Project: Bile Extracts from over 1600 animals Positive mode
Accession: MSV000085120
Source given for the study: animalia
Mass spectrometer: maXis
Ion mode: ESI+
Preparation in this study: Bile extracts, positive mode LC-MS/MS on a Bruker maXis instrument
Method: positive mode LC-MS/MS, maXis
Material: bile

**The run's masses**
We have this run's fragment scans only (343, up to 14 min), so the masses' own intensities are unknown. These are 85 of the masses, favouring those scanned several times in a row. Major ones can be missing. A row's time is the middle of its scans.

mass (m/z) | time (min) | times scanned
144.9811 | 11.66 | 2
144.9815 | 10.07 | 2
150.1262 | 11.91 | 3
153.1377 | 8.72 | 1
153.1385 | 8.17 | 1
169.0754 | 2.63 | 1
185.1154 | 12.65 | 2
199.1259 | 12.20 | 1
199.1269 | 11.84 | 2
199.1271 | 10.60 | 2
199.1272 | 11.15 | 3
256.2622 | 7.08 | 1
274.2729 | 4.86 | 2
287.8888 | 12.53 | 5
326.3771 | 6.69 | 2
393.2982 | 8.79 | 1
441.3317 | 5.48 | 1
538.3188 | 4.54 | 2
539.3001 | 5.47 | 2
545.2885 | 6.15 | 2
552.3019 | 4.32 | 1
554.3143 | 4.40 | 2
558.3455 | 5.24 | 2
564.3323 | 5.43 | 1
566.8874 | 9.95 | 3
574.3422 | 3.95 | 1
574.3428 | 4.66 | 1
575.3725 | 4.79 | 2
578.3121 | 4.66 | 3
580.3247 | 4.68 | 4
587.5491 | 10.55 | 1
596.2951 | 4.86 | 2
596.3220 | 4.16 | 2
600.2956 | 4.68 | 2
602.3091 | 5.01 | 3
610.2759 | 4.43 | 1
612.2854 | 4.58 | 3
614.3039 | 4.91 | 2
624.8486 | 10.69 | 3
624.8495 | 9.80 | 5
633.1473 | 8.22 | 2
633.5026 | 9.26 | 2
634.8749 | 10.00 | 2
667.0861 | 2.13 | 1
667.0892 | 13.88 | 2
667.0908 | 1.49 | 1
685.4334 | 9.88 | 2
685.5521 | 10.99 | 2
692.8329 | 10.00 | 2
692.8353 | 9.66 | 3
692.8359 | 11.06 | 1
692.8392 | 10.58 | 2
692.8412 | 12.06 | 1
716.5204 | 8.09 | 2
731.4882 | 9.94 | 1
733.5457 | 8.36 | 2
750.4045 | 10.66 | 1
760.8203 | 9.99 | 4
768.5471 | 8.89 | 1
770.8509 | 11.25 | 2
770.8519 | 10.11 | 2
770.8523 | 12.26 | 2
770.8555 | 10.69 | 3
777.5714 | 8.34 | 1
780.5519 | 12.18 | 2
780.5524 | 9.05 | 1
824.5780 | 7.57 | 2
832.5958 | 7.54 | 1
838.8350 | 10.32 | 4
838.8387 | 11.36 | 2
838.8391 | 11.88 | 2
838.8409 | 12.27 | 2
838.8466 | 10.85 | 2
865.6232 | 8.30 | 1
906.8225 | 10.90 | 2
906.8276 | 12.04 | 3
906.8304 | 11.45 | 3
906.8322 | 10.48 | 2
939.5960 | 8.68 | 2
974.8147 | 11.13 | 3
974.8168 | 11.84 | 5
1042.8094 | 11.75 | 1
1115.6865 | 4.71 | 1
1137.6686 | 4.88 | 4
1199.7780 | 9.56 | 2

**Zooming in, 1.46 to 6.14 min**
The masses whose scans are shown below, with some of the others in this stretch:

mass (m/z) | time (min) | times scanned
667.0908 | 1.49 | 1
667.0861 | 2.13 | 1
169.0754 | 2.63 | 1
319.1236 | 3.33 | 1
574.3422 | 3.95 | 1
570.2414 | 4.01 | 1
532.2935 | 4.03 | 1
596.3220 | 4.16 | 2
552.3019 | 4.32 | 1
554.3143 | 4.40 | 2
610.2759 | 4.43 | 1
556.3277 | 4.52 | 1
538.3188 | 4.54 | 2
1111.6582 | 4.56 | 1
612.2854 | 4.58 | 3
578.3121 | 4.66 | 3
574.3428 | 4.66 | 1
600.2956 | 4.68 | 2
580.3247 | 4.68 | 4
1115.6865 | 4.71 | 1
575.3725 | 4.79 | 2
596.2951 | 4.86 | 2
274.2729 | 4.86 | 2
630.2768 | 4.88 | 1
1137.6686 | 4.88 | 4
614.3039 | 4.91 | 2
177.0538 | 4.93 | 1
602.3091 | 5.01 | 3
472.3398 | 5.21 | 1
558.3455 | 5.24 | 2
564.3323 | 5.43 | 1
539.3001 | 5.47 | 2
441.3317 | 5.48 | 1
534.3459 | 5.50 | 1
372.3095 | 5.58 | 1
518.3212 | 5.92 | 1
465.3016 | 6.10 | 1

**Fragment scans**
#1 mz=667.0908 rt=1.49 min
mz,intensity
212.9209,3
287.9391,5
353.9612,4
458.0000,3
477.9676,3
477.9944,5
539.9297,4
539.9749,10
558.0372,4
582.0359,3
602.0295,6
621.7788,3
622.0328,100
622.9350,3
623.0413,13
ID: Losses from the precursor: C2H7N to 622.0328.

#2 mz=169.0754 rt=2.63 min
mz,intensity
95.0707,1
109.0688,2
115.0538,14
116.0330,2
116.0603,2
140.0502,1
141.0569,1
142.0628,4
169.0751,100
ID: Tentatively Norharman, c1ccc2c(c1)[nH]c1cnccc12 (C11H8N2, [M+H]+). Confidence 0.57. Likely class: Indoles and derivatives.
Candidates for C11H8N2 [M+H]+, with the chance of each: Norharman, c1ccc2c(c1)[nH]c1cnccc12, p=57%; 5-Carboline, c1ccc2c(c1)[nH]c1ccncc12, p=5%; none of these, p=38%
Peak formulas, by exact mass: 115.0538 C9H7+ loss of C2H2N2; 140.0502 C10H6N+ loss of CH3N; 169.0751 C11H9N2+ (precursor)

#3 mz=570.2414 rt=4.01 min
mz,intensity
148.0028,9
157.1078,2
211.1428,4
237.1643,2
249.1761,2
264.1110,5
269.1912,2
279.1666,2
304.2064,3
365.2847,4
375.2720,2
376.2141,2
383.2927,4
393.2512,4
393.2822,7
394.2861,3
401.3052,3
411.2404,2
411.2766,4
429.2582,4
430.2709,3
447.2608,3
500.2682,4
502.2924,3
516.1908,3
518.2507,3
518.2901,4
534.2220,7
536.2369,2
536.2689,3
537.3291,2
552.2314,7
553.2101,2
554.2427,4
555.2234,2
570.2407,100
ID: Losses from the precursor: H2O to 552.2314, 2 H2O to 534.2220.

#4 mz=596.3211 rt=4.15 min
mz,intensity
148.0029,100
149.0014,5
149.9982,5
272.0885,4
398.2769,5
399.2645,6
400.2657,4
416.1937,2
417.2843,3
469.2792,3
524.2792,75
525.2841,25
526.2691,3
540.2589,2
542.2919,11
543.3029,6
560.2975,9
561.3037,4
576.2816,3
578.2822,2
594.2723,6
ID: Ion C29H51NNaO8S+, likely [M+Na]+ of C29H51NO8S; structure open. Confidence 0.96. Likely class: Steroids and steroid derivatives.
Peak formulas, by exact mass: 149.0014 C6H6NaOS+; 149.9982 C5H5NNaOS+; 398.2769 C18H40NO8+; 543.3029 C28H47O8S+ loss of CH4NNa

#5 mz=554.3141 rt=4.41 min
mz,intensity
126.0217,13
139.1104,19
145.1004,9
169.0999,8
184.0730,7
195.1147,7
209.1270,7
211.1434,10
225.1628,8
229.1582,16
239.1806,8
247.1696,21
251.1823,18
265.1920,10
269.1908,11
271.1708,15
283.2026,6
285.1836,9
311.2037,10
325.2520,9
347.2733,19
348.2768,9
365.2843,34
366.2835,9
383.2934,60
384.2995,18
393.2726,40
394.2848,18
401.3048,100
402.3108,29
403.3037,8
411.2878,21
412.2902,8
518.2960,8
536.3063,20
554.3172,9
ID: Ion formula C29H48NO7S+; adduct and structure open. Confidence 0.94. Likely class: Steroids and steroid derivatives. This scan alone may not settle the call.
Peak formulas, by exact mass: 126.0217 C2H8NO3S+; 139.1104 C9H15O+; 145.1004 C11H13+; 169.0999 C13H13+; 195.1147 C15H15+; 225.1628 C17H21+; 229.1582 C16H21O+; 247.1696 C16H23O2+; 251.1823 C16H27S+; 283.2026 C20H27O+; 285.1836 C19H25O2+; 325.2520 C23H33O+; 383.2934 C26H39O2+; 411.2878 C27H39O3+; 518.2960 C29H44NO5S+ loss of 2 H2O; 536.3063 C29H46NO6S+ loss of H2O; 554.3172 C29H48NO7S+ (precursor)

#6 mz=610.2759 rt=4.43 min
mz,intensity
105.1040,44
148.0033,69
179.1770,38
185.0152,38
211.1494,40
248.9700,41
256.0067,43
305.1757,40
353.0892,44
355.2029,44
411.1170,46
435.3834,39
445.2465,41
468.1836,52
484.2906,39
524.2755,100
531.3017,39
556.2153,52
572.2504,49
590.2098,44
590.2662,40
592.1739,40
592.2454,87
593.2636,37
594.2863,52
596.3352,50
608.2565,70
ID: Best ion formula, uncertain: C29H49KNO8S+. This ion alone may not settle the call. Confidence 0.79.
Peak formulas, by exact mass: 248.9700 C7H5O8S+; 445.2465 C28H38KO2+; 468.1836 C21H35KNO6S+; 531.3017 C27H47O8S+ loss of C2H2KN

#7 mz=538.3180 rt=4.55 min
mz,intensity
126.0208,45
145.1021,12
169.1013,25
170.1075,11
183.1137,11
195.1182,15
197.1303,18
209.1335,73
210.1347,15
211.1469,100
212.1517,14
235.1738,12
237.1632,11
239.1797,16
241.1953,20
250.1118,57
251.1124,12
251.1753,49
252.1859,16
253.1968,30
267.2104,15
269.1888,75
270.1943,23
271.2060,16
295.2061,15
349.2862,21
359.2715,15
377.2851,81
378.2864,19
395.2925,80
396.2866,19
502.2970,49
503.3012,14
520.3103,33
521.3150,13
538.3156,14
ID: Best ion formula, uncertain: C29H48NO6S+. Confidence 0.82. Likely class: Steroids and steroid derivatives.
Peak formulas, by exact mass: 126.0208 C2H8NO3S+; 145.1021 C11H13+; 169.1013 C13H13+; 197.1303 C15H17+; 211.1469 C16H19+; 235.1738 C12H27O2S+; 237.1632 C18H21+; 239.1797 C18H23+; 241.1953 C18H25+; 250.1118 C10H20NO4S+; 267.2104 C20H27+; 269.1888 C19H25O+; 349.2862 C26H37+; 359.2715 C27H35+; 395.2925 C27H39O2+; 502.2970 C29H44NO4S+ loss of 2 H2O; 520.3103 C29H46NO5S+ loss of H2O; 538.3156 C29H48NO6S+ (precursor)

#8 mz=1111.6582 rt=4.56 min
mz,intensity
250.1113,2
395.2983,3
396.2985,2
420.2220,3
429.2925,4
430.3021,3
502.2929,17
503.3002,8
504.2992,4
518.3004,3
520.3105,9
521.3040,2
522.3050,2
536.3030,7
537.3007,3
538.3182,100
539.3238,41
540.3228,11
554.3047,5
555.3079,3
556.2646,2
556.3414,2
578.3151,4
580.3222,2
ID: Best ion formula, uncertain: C58H99N2O14S2+. This scan alone may not settle the call. Much of the strong signal is not assigned to this ion.

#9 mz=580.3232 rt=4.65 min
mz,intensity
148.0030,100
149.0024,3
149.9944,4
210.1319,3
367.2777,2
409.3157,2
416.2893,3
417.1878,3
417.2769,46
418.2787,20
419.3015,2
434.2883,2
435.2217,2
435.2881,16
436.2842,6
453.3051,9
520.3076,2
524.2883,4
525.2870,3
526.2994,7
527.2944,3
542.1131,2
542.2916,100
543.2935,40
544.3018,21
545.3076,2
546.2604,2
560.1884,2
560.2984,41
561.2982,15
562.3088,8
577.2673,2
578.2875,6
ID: Ion formula C29H51NNaO7S+; adduct and structure open. Confidence 0.99.

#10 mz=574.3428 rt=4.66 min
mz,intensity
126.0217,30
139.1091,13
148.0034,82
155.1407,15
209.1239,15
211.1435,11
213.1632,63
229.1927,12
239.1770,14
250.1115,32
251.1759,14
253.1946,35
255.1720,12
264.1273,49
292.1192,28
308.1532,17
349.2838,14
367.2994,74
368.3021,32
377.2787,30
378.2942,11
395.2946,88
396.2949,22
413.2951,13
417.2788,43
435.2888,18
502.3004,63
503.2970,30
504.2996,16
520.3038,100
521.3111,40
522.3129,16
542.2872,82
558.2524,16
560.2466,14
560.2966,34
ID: Best ion formula, uncertain: C29H52NO8S+. Confidence 0.58. Likely class: Steroids and steroid derivatives.
Candidates for C29H51NO8S [M+H]+, with the chance of each: CC(CCC(O)C(C)C(=O)NCCS(=O)(=O)O)C1CCC2C3C(O)CC4CC(O)CCC4(C)C3CC(O)C12C, p=10%; none of these, p=90%
Peak formulas, by exact mass: 126.0217 C2H8NO3S+; 213.1632 C16H21+; 229.1927 C17H25+; 239.1770 C18H23+; 250.1115 C10H20NO4S+; 253.1946 C19H25+; 255.1720 C18H23O+; 264.1273 C11H22NO4S+; 308.1532 C13H26NO5S+; 417.2788 C26H41O2S+; 435.2888 C26H43O3S+; 502.3004 C29H44NO4S+; 504.2996 C25H46NO7S+ loss of C4H6O; 521.3111 C26H49O8S+ loss of C3H3N

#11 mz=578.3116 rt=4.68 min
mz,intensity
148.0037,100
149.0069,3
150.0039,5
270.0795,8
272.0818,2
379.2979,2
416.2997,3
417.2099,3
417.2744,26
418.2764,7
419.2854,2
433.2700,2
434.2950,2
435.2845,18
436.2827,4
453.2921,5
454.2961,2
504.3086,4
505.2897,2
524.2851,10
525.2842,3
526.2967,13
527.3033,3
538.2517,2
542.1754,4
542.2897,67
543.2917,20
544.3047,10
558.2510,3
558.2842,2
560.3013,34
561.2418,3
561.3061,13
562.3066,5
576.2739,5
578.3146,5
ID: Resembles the [M+Na]+ spectrum of Taurodeoxycholic acid (CC(CCC(=O)NCCS(=O)(=O)O)C1CCC2C3CCC4CC(O)CCC4(C)C3CC(O)C12C, m/z 522.2860); the precursor differs by +C3H4O. That gives C29H49NO7S ([M+Na]+). The formula is firmer than the structure.
Peak formulas, by exact mass: 560.3013 C29H47NNaO6S+ loss of H2O; 578.3146 C29H49NNaO7S+ (precursor)

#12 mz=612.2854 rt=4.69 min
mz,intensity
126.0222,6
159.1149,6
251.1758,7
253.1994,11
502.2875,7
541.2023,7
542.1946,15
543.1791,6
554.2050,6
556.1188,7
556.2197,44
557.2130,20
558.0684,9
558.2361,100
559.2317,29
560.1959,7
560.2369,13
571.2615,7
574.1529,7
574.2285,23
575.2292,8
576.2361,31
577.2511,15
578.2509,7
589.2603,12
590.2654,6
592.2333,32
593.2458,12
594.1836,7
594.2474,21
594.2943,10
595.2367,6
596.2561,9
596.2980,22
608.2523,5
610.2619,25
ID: Best ion formula, uncertain: C32H44NaO10+. What was isolated is the M+1 isotope of that ion.

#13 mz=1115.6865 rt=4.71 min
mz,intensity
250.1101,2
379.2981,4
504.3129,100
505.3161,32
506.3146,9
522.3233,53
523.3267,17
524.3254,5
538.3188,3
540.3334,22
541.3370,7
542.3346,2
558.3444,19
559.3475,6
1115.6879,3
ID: Ion formula C58H103N2O14S2+; adduct and structure open.

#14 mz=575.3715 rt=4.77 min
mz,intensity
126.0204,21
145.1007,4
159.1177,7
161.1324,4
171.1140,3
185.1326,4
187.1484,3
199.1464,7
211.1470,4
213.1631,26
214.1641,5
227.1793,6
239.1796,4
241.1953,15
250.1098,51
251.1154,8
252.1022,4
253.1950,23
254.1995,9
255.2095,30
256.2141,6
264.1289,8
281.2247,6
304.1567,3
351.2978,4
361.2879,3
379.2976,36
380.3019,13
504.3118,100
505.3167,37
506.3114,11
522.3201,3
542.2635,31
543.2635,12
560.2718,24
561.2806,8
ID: Tentatively CC(CCCC(C)C1CCC2C3C(O)CC4CC(O)CCC4(C)C3CC(O)C12C)C(=O)NCCS(=O)(=O)O or a related isomer (C29H51NO7S, [M+NH4]+). Confidence 0.52.
Candidates for C29H51NO7S [M+NH4]+, with the chance of each: CC(CCCC(C)C1CCC2C3C(O)CC4CC(O)CCC4(C)C3CC(O)C12C)C(=O)NCCS(=O)(=O)O, p=15%; CC(CCCC(C)C1C(O)CC2C3C(O)CC4CC(O)CCC4(C)C3CCC21C)C(=O)NCCS(=O)(=O)O (in silico), p=5%; none of these, p=80%
Peak formulas, by exact mass: 126.0204 C2H8NO3S+; 145.1007 C11H13+; 159.1177 C12H15+; 161.1324 C12H17+; 199.1464 C15H19+; 213.1631 C16H21+; 227.1793 C17H23+; 239.1796 C18H23+; 241.1953 C18H25+; 250.1098 C10H20NO4S+; 253.1950 C19H25+; 255.2095 C19H27+; 504.3118 C29H46NO4S+; 506.3114 C25H48NO7S+ loss of C4H7N

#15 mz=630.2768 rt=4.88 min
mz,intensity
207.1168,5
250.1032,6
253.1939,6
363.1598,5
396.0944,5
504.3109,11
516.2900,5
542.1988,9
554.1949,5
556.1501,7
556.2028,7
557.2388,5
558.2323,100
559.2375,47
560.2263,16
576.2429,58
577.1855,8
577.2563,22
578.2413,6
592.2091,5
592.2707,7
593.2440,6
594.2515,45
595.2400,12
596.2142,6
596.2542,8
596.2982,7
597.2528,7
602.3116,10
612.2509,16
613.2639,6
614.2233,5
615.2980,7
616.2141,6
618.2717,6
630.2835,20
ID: Losses from the precursor: H2O + NH3 to 595.2400, 3 H2O to 576.2429.

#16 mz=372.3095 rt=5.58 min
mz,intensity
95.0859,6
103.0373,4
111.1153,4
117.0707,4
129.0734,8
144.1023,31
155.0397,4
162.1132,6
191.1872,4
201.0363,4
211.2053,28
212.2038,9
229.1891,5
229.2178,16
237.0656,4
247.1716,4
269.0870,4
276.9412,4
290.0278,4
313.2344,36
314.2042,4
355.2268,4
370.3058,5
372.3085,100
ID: Ion formula C21H42NO4+; adduct and structure open. Confidence 0.96. Likely class: Fatty Acyls.
Peak formulas, by exact mass: 95.0859 C7H11+; 103.0373 C4H7O3+; 111.1153 C8H15+; 117.0707 C9H9+; 144.1023 C7H14NO2+; 162.1132 C7H16NO3+; 211.2053 C14H27O+; 229.2178 C14H29O2+; 313.2344 C18H33O4+ loss of C3H9N

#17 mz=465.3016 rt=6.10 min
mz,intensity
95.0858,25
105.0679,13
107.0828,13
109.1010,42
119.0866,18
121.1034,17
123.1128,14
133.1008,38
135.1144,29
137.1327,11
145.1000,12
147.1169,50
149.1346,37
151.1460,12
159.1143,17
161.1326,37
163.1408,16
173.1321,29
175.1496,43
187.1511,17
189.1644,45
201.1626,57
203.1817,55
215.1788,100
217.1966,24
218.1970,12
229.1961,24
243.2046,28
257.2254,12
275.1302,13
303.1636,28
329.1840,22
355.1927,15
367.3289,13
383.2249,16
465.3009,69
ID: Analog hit: 5beta-Cholestane-3alpha,7alpha,26-triol | CC(CO)CCCC(C)C1CCC2C3C(O)CC4CC(O)CCC4(C)C3CCC12C | [M+H-2H2O]+ | delta +79.9568 | +O3S. Ion formula C27H45O4S+. The link is tentative.
Peak formulas, by exact mass: 95.0858 C7H11+; 109.1010 C8H13+; 119.0866 C9H11+; 133.1008 C10H13+; 137.1327 C10H17+; 145.1000 C11H13+; 147.1169 C11H15+; 161.1326 C12H17+; 173.1321 C13H17+; 175.1496 C10H23S+; 187.1511 C11H23S+; 189.1644 C14H21+; 201.1626 C15H21+; 203.1817 C12H27S+; 215.1788 C16H23+; 257.2254 C19H29+; 303.1636 C15H27O4S+; 355.1927 C19H31O4S+; 383.2249 C21H35O4S+ loss of C6H10; 465.3009 C27H45O4S+ (precursor)

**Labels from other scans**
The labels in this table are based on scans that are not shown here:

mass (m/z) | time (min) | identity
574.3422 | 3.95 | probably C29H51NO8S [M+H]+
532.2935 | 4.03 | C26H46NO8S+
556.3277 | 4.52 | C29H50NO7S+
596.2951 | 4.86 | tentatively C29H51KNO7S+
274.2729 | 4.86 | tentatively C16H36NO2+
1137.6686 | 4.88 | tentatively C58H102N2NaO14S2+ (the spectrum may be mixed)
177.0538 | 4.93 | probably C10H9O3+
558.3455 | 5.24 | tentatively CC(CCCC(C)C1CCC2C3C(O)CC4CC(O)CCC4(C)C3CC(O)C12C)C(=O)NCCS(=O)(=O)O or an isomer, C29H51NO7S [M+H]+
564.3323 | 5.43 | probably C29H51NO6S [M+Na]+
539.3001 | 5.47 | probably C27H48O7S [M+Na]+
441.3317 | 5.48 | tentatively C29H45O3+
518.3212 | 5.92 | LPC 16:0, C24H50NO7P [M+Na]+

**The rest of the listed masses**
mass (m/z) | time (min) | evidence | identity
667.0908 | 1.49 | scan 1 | unassigned
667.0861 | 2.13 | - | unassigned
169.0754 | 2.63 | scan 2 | tentatively Norharman, C11H8N2 [M+H]+
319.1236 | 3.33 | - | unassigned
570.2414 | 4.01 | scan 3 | unassigned
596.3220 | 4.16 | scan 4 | probably C29H51NO8S [M+Na]+
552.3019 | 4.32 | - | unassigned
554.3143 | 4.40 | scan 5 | probably C29H48NO7S+
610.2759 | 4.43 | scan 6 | tentatively C29H49KNO8S+
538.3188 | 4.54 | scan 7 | tentatively C29H48NO6S+
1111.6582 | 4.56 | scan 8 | tentatively C58H99N2O14S2+ (the spectrum may be mixed)
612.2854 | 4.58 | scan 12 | perhaps an isotope peak of C32H44NaO10+
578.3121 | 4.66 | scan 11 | probably C29H49NO7S [M+Na]+
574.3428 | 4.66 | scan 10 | tentatively C29H52NO8S+
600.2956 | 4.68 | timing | probably [M+2Na-H]+ of the molecule that gives 578.3121 (C29H49NO7S)
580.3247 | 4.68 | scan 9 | C29H51NNaO7S+
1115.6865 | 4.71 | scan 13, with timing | probably [2M+H]+ of the molecule that gives 575.3725 (C29H51NO7S)
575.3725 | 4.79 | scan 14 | tentatively CC(CCCC(C)C1CCC2C3C(O)CC4CC(O)CCC4(C)C3CC(O)C12C)C(=O)NCCS(=O)(=O)O or an isomer, C29H51NO7S [M+NH4]+
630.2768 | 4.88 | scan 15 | unassigned
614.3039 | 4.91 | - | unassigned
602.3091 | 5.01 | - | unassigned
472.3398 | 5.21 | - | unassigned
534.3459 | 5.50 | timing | probably [M+NH4]+ of the molecule that gives 539.3001 (C27H48O7S)
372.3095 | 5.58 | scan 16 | C21H42NO4+
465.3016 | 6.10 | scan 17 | C27H45O4S+

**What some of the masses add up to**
- At 4.66 min, 2 masses probably come from one molecule, C29H49NO7S: 578.3121 [M+Na]+ and 600.2956 [M+2Na-H]+.
- At 4.79 min, 2 masses probably come from one molecule, tentatively CC(CCCC(C)C1CCC2C3C(O)CC4CC(O)CCC4(C)C3CC(O)C12C)C(=O)NCCS(=O)(=O)O or an isomer (C29H51NO7S): 575.3725 [M+NH4]+ and 1115.6865 [2M+H]+.
- At 5.47 min, 2 masses probably come from one molecule, C27H48O7S: 539.3001 [M+Na]+ and 534.3459 [M+NH4]+.